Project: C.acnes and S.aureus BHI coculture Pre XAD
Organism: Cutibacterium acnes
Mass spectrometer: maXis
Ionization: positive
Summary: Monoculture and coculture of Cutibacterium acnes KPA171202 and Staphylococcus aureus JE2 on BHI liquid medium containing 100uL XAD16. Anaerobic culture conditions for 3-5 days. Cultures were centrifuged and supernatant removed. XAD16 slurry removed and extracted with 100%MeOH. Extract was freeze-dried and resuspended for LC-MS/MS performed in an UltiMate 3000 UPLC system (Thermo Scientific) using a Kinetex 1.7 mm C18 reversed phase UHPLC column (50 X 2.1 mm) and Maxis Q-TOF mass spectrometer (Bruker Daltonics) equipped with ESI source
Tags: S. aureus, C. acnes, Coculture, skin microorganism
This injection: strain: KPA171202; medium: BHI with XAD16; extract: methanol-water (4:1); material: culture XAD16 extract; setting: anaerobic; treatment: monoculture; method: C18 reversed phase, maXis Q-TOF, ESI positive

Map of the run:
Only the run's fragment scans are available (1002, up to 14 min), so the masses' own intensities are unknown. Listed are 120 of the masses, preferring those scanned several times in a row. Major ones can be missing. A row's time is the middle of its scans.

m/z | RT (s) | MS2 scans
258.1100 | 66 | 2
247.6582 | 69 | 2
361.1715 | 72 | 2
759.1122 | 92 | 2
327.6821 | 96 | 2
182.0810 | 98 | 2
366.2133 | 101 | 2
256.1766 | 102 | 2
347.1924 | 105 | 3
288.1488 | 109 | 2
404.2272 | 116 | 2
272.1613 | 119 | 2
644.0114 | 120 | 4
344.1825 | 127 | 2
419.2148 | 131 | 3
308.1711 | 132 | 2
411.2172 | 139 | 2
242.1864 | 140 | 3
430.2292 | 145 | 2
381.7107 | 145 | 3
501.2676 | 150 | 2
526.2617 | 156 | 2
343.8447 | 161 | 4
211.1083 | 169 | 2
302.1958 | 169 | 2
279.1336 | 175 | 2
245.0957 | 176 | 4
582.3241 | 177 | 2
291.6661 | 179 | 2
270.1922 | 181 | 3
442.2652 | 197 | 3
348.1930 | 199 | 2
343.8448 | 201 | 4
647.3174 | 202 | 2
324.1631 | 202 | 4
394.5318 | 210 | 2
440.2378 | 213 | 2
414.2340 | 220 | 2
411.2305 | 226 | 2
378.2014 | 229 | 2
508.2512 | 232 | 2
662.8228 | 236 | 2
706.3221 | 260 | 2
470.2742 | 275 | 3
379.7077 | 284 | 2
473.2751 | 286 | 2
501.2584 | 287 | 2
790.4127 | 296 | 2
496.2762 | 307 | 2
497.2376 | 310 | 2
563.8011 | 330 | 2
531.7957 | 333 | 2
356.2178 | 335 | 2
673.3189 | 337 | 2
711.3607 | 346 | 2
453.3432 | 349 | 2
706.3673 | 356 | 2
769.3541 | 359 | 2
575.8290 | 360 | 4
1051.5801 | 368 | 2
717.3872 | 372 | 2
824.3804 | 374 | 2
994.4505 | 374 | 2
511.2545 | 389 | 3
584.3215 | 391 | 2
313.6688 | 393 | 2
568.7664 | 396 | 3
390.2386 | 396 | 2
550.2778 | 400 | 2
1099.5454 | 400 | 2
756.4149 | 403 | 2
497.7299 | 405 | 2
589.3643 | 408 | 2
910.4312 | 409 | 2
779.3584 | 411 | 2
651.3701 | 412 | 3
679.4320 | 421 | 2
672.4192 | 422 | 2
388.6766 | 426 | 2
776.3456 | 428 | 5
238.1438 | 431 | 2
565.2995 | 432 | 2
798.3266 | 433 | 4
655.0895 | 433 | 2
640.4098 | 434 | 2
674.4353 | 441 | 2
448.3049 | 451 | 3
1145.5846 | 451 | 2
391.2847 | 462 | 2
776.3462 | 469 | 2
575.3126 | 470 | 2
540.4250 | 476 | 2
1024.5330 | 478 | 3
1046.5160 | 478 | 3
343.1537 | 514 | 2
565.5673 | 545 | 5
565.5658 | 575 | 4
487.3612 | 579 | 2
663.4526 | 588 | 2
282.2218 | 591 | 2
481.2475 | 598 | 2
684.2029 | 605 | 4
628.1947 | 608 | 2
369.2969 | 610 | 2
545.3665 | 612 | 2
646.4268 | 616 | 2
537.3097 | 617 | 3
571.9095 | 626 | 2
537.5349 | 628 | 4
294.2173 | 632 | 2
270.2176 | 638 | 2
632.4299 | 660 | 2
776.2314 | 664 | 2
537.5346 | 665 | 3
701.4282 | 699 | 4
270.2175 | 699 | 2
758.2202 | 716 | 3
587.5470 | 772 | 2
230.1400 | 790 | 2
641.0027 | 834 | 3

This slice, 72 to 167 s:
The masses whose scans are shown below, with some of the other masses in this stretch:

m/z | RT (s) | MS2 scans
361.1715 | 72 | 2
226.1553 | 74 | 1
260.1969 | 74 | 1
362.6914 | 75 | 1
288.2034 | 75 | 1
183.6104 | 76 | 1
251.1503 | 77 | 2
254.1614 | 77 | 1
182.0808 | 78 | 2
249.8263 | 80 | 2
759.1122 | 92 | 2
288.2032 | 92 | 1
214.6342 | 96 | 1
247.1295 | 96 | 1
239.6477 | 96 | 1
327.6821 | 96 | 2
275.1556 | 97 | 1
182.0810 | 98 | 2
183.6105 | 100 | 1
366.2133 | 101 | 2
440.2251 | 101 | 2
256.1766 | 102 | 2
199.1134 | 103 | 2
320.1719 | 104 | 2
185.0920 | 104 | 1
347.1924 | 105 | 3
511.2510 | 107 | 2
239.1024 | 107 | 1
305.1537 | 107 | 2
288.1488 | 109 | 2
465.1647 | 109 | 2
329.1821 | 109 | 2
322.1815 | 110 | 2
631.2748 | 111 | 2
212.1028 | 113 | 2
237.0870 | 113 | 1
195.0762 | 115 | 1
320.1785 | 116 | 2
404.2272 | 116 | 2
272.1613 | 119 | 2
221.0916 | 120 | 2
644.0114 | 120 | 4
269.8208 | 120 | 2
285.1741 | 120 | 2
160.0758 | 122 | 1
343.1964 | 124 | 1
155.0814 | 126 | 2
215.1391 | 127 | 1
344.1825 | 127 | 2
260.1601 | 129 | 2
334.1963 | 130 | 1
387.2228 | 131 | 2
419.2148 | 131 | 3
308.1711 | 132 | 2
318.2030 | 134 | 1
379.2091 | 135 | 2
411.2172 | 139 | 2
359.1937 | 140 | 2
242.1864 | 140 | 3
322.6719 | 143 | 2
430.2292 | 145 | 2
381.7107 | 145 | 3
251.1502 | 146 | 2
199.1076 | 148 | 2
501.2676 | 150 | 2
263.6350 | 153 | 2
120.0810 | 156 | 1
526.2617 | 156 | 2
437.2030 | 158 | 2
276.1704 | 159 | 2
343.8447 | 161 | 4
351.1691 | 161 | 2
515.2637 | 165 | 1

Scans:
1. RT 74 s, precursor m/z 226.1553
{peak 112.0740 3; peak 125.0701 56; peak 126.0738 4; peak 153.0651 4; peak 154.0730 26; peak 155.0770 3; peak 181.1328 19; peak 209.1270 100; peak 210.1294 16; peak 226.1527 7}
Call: Tentative composition C11H20N3O2+. This spectrum alone may not be enough to confirm it.

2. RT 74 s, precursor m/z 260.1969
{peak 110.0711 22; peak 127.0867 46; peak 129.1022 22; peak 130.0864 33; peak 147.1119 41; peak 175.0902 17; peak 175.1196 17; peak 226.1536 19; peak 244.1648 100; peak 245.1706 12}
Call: C12H26N3O3+; most likely C12H25N3O3 as [M+H]+. No structure assigned. (p = 0.79).
Peaks:
110.0711 C5H8N3+
127.0867 C6H11N2O+
129.1022 C6H13N2O+
130.0864 C6H12NO2+
147.1119 C6H15N2O2+
244.1648 C11H22N3O3+ loss of CH4

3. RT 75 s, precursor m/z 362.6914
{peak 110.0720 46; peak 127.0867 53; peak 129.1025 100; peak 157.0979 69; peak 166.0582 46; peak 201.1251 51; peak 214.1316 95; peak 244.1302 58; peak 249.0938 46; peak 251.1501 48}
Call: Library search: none. No formula scored well. Low-mass fragments fit 129.1025 C6H13N2O+, 127.0867 C6H11N2O+.

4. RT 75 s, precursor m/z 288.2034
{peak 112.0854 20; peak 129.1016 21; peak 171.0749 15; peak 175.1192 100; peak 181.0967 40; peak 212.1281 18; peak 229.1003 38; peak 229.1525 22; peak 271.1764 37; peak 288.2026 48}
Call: C12H26N5O3+; most likely C12H25N5O3 as [M+H]+. No structure assigned. (p = 0.76). Class: Carboxylic acids and derivatives.
Peaks:
129.1016 C6H13N2O+
171.0749 C5H9N5O2+•
175.1192 C6H15N4O2+
181.0967 C9H13N2O2+
271.1764 C12H23N4O3+ loss of NH3
288.2026 C12H26N5O3+ precursor

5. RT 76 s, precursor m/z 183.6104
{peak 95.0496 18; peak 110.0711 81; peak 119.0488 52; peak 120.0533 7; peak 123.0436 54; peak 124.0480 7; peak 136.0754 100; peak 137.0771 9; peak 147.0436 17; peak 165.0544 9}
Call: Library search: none. No formula scored well.

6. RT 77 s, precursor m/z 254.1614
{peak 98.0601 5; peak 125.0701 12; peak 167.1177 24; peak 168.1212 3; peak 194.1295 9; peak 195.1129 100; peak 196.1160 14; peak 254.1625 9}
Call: Tentatively Verpacamide A, NC(N)=NCCCC1NC(=O)C2CCCN2C1=O or a related isomer (C11H19N5O2, [M+H]+). (p = 0.58). Class: Carboxylic acids and derivatives.
Peaks:
98.0601 C5H8NO+
125.0701 C6H9N2O+
167.1177 C9H15N2O+ loss of C2H5N3O
194.1295 C10H16N3O+ loss of CH4N2O
195.1129 C10H15N2O2+ loss of CH5N3
254.1625 C11H20N5O2+ precursor

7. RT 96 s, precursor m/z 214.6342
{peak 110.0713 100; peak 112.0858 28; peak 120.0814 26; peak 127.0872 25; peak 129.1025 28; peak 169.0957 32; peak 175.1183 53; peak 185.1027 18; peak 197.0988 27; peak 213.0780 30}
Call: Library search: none. No formula scored well.

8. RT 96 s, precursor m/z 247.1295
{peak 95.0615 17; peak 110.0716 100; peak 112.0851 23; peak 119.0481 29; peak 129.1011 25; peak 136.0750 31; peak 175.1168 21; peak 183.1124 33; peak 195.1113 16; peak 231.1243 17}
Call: Tentative composition C10H19N2O5+. This scan alone may not settle the call.

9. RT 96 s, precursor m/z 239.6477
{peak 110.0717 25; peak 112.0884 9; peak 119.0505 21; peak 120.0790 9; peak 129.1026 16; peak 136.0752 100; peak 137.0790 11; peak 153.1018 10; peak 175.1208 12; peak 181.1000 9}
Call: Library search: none. No formula scored well.

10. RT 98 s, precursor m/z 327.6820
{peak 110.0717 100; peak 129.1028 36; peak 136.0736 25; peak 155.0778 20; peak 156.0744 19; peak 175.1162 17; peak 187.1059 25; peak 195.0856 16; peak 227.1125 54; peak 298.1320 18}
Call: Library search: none. No formula scored well.

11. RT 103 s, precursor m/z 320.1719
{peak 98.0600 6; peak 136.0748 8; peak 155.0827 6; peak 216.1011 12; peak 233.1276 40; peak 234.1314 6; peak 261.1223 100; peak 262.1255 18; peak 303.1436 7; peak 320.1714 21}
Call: Tentatively N=C(N)NCCCC1NC(=O)C(Cc2ccc(O)cc2)NC1=O or a related isomer (C15H21N5O3, [M+H]+). (p = 0.67).
Peaks:
98.0600 C5H8NO+
216.1011 C13H14NO2+
233.1276 C13H17N2O2+ loss of C2H5N3O
320.1714 C15H22N5O3+ precursor

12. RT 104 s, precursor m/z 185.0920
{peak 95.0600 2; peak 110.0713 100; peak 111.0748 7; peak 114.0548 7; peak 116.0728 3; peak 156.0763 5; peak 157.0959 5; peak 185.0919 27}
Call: The ion is C8H13N2O3+. This scan alone may not settle the call.

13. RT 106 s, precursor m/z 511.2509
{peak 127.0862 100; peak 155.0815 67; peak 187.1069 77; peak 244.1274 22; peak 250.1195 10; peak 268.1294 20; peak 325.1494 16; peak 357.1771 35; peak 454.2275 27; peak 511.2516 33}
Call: Tentatively CC(NC(=O)C1CCCN1C(=O)CNC(=O)C1CC(O)CN1C(=O)C1CCCN1C(=O)CN)C(=O)O or a related isomer (C22H34N6O8, [M+H]+). (p = 0.57). Class: Polypeptides.
Peaks:
127.0862 C6H11N2O+
155.0815 C7H11N2O2+
187.1069 C8H15N2O3+
244.1274 C8H16N6O3+•
250.1195 C12H16N3O3+
268.1294 C12H18N3O4+
325.1494 C14H21N4O5+
357.1771 C15H25N4O6+
454.2275 C20H32N5O7+ loss of C2H3NO
511.2516 C22H35N6O8+ precursor

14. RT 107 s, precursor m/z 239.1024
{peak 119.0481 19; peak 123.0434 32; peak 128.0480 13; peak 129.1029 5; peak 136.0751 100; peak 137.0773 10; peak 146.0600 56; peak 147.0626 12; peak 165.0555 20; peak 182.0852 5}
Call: Likely Gly-Tyr, NCC(=O)NC(Cc1ccc(O)cc1)C(=O)O or a close isomer (C11H14N2O4, [M+H]+). (p = 0.89). Class: Carboxylic acids and derivatives.
Peaks:
123.0434 C7H7O2+
136.0751 C8H10NO+
146.0600 C9H8NO+ loss of C2H7NO3
165.0555 C9H9O3+ loss of C2H6N2O

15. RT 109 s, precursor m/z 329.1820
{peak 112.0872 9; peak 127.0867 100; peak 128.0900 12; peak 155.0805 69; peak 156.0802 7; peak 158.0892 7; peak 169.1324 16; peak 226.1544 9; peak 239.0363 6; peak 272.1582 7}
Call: C14H25N4O5+; most likely C14H24N4O5 as [M+H]+. No structure assigned. This scan alone may not settle the call. (p = 0.73).
Peaks:
112.0872 C5H10N3+
127.0867 C6H11N2O+
156.0802 C11H10N+
226.1544 C11H20N3O2+

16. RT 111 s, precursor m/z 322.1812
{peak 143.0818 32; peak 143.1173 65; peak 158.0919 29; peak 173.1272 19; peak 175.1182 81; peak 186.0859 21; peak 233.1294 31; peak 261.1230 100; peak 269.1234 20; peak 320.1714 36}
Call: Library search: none. No formula scored well. Low-mass fragments fit 143.0818 C6H11N2O2+.

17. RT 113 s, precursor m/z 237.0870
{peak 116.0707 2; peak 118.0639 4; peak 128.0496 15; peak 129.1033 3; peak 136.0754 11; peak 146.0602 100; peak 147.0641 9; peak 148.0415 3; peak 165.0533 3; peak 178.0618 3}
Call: C11H13N2O4+; most likely C11H12N2O4 as [M+H]+. No structure assigned. (p = 0.72).
Peaks:
128.0496 C9H6N+
136.0754 C8H10NO+
146.0602 C9H8NO+ loss of C2H5NO3
Structure candidates for C11H12N2O4 [M+H]+, most likely first:
3-(3-hydroxy-2-oxo-2,3-dihydro-1H-indol-3-yl)-alanine, NC(CC1(O)C(=O)Nc2ccccc21)C(=O)O (21%)
Formylkynurenine, NC(CC(=O)c1ccccc1NC=O)C(=O)O (11%)
none of these (68%)

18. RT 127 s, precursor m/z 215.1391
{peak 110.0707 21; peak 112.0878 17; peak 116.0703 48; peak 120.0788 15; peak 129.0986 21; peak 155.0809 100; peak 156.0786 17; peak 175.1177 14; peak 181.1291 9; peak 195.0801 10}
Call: C10H19N2O3+; most likely C10H18N2O3 as [M+H]+. No structure assigned. (p = 0.73).
Peaks:
116.0703 C5H10NO2+ loss of C5H9NO
155.0809 C7H11N2O2+ loss of C3H8O

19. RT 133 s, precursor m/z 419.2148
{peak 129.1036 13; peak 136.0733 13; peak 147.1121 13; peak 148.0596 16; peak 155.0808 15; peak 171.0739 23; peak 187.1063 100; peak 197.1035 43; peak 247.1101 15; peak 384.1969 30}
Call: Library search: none. No formula scored well. Low-mass fragments fit 147.1121 C6H15N2O2+.

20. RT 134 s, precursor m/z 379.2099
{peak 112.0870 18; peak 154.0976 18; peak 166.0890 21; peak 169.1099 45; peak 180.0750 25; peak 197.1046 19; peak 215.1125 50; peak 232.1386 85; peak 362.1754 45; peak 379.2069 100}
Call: The ion is C17H27N6O4+.

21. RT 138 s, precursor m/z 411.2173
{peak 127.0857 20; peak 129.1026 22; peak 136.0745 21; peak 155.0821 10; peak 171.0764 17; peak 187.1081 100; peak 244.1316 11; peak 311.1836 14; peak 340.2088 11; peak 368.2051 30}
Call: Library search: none. No formula scored well. Low-mass fragments fit 171.0764 C7H11N2O3+, 129.1026 C6H13N2O+.

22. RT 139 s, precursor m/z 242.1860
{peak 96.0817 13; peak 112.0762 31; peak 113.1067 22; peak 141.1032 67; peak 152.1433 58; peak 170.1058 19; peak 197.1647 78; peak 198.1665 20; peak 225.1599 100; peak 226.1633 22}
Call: C12H24N3O2+; most likely C12H23N3O2 as [M+H]+. No structure assigned. (p = 0.84).
Peaks:
96.0817 C6H10N+
112.0762 C6H10NO+
113.1067 C6H13N2+
141.1032 C7H13N2O+
152.1433 C10H18N+ loss of C2H6N2O2
197.1647 C11H21N2O+ loss of CH3NO
225.1599 C12H21N2O2+ loss of NH3
Structure candidates for C12H23N3O2 [M+H]+, most likely first:
3-(4-aminobutyl)-6-(2-methylpropyl)piperazine-2,5-dione, CC(C)CC1NC(=O)C(CCCCN)NC1=O (25%)
3-(4-aminobutyl)-6-[(2S)-butan-2-yl]piperazine-2,5-dione, CCC(C)C1NC(=O)C(CCCCN)NC1=O (in silico) (6%)
none of these (69%)

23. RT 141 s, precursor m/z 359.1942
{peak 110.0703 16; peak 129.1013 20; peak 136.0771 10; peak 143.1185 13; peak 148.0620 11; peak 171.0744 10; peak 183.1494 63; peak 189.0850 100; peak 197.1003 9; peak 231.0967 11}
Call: Tentative composition C18H28N2NaO4+. This scan alone may not settle the call. (p = 0.84).
Peaks:
143.1185 C7H15N2O+
171.0744 C5H12N2NaO3+
183.1494 C10H19N2O+
189.0850 C5H14N2NaO4+

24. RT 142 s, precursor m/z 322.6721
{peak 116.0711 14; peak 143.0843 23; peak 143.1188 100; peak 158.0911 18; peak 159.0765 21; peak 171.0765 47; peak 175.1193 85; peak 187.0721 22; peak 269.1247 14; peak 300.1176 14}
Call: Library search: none. No formula scored well. Low-mass fragments fit 116.0711 C5H10NO2+.

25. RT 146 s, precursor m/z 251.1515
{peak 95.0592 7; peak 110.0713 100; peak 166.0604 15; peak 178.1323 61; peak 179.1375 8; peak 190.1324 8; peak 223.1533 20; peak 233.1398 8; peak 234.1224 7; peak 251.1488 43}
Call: The ion is C12H19N4O2+. (p = 0.93). Class: Carboxylic acids and derivatives. This scan alone may not settle the call.
Peaks:
110.0713 C5H8N3+
166.0604 C7H8N3O2+ loss of C5H11N
233.1398 C12H17N4O+ loss of H2O
251.1488 C12H19N4O2+ precursor

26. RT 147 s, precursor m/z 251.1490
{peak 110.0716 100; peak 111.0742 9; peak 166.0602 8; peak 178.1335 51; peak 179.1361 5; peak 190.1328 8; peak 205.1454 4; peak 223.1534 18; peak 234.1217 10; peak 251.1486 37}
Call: C12H19N4O2+; most likely C12H18N4O2 as [M+H]+. No structure assigned. (p = 0.77). Class: Carboxylic acids and derivatives. This scan alone may not settle the call.
Peaks:
110.0716 C5H8N3+
166.0602 C7H8N3O2+ loss of C5H11N
178.1335 C10H16N3+ loss of C2H3NO2
251.1486 C12H19N4O2+ precursor

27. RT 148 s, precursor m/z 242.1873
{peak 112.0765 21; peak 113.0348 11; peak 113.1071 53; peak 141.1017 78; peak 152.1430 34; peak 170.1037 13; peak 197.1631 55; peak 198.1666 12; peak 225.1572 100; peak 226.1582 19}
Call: Tentative composition C12H24N3O2+. This scan alone may not settle the call.

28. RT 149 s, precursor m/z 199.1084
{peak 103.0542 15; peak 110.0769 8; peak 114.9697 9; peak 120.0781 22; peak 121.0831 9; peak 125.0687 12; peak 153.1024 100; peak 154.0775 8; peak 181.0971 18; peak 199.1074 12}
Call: C9H15N2O3+; most likely C9H14N2O3 as [M+H]+. No structure assigned. This scan alone may not settle the call. (p = 0.83).
Peaks:
103.0542 C8H7+
153.1024 C8H13N2O+ loss of CH2O2
181.0971 C9H13N2O2+ loss of H2O
199.1074 C9H15N2O3+ precursor
Structure candidates for C9H14N2O3 [M+H]+, most likely first:
O=C1NC(CCO)C(=O)N2CCCC12 (24%)
none of these (76%)

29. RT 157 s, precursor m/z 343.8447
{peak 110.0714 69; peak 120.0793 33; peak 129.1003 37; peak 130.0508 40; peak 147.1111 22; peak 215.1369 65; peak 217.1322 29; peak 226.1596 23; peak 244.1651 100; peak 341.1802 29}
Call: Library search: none. No formula scored well.

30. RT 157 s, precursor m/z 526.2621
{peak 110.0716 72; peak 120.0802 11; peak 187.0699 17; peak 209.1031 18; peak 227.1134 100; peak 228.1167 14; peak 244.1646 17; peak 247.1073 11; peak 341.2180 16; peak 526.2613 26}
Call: Tentatively CC(C)CC(NC(=O)CNC(=O)C(N)CCC(=O)O)C(=O)NC(Cc1cnc[nH]1)C(=O)NC(C)C(=O)O or a related isomer (C22H35N7O8, [M+H]+). (p = 0.52). Class: Polypeptides.
Peaks:
110.0716 C5H8N3+
120.0802 C8H10N+
187.0699 C5H9N5O3+•
247.1073 C13H15N2O3+
526.2613 C22H36N7O8+ precursor
Structure candidates for C22H35N7O8 [M+H]+, most likely first:
CC(C)CC(NC(=O)CNC(=O)C(N)CCC(=O)O)C(=O)NC(Cc1cnc[nH]1)C(=O)NC(C)C(=O)O (24%)
CCC(C)C(NC(=O)CNC(=O)C(N)CCC(=O)O)C(=O)NC(Cc1cnc[nH]1)C(=O)NC(C)C(=O)O (in silico) (3%)
none of these (73%)

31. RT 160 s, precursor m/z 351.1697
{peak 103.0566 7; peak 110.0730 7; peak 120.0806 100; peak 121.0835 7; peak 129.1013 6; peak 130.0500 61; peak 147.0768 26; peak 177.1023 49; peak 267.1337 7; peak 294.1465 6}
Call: Tentative composition C21H23N2O3+. This scan alone may not settle the call. (p = 0.84).
Peaks:
120.0806 C8H10N+
129.1013 C6H13N2O+
130.0500 C5H8NO3+
147.0768 C5H11N2O3+
177.1023 C10H13N2O+

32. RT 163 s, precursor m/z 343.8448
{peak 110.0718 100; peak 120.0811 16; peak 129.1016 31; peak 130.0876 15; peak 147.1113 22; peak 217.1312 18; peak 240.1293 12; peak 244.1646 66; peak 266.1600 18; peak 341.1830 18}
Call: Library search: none. No formula scored well. Low-mass fragments fit 120.0811 C8H10N+. Commonly read as 120.0811 (phenylalanine immonium), though other structures fit.

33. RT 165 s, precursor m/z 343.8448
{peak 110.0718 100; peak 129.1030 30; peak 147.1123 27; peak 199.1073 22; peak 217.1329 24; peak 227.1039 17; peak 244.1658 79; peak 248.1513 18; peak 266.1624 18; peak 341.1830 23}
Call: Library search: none. No formula scored well. Low-mass fragments fit 129.1030 C6H13N2O+.

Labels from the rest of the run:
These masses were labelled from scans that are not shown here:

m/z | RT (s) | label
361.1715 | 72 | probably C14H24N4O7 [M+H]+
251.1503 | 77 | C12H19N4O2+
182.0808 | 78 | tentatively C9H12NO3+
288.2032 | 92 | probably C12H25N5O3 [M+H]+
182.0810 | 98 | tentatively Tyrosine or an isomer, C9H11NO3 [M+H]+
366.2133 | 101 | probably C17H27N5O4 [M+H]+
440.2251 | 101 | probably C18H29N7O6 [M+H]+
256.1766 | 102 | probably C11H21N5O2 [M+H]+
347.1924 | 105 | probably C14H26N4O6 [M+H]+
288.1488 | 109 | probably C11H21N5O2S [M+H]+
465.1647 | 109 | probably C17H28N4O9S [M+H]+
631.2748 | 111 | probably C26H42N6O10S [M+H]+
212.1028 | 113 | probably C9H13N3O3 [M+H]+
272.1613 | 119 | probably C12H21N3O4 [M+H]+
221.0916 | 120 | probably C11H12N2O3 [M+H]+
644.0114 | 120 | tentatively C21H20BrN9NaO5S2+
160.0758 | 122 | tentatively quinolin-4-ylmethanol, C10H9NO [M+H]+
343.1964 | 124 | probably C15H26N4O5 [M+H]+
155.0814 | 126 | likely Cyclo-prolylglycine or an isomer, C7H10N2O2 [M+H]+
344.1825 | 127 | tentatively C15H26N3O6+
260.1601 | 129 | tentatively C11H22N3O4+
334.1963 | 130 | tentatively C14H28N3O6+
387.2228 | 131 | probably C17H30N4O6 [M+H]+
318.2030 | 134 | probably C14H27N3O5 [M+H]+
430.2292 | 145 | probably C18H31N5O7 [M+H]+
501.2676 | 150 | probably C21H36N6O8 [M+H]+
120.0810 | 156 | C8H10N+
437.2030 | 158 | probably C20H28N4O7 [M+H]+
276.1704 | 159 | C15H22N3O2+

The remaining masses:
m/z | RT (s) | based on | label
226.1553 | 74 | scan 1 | tentatively C11H20N3O2+
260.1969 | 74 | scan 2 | probably C12H25N3O3 [M+H]+
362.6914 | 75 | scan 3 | no label
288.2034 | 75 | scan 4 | probably C12H25N5O3 [M+H]+
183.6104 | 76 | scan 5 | no label
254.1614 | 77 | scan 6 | tentatively Verpacamide A or an isomer, C11H19N5O2 [M+H]+
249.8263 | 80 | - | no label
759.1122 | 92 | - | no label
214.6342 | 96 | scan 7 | no label
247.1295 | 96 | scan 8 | tentatively C10H19N2O5+
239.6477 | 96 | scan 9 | no label
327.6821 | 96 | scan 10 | no label
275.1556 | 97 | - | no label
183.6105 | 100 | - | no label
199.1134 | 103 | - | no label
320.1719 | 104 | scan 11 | tentatively N=C(N)NCCCC1NC(=O)C(Cc2ccc(O)cc2)NC1=O or an isomer, C15H21N5O3 [M+H]+
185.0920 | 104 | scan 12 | probably C8H13N2O3+
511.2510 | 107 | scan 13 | tentatively CC(NC(=O)C1CCCN1C(=O)CNC(=O)C1CC(O)CN1C(=O)C1CCCN1C(=O)CN)C(=O)O or an isomer, C22H34N6O8 [M+H]+
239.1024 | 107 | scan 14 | likely Gly-Tyr or an isomer, C11H14N2O4 [M+H]+
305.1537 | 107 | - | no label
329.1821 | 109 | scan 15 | probably C14H24N4O5 [M+H]+
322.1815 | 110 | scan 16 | no label
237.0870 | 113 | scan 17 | probably C11H12N2O4 [M+H]+
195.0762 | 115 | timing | probably [M+H-NH3]+ of the molecule that gives 212.1028 (C9H13N3O3)
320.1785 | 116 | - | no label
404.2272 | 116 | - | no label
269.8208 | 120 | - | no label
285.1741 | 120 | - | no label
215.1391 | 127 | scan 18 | probably C10H18N2O3 [M+H]+
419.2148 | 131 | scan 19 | no label
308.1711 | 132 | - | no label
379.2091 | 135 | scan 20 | probably C17H27N6O4+
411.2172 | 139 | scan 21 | no label
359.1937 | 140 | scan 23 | tentatively C18H28N2NaO4+
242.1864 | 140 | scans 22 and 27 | probably C12H23N3O2 [M+H]+
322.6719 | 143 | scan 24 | no label
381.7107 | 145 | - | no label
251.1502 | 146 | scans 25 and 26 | probably C12H18N4O2 [M+H]+
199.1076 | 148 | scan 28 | probably C9H14N2O3 [M+H]+
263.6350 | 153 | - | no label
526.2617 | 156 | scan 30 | tentatively CC(C)CC(NC(=O)CNC(=O)C(N)CCC(=O)O)C(=O)NC(Cc1cnc[nH]1)C(=O)NC(C)C(=O)O or an isomer, C22H35N7O8 [M+H]+
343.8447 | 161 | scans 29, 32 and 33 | no label
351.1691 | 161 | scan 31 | tentatively C21H23N2O3+
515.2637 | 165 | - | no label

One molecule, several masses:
- At 113 s, 2 masses probably come from one molecule, C9H13N3O3: 212.1028 [M+H]+ and 195.0762 [M+H-NH3]+.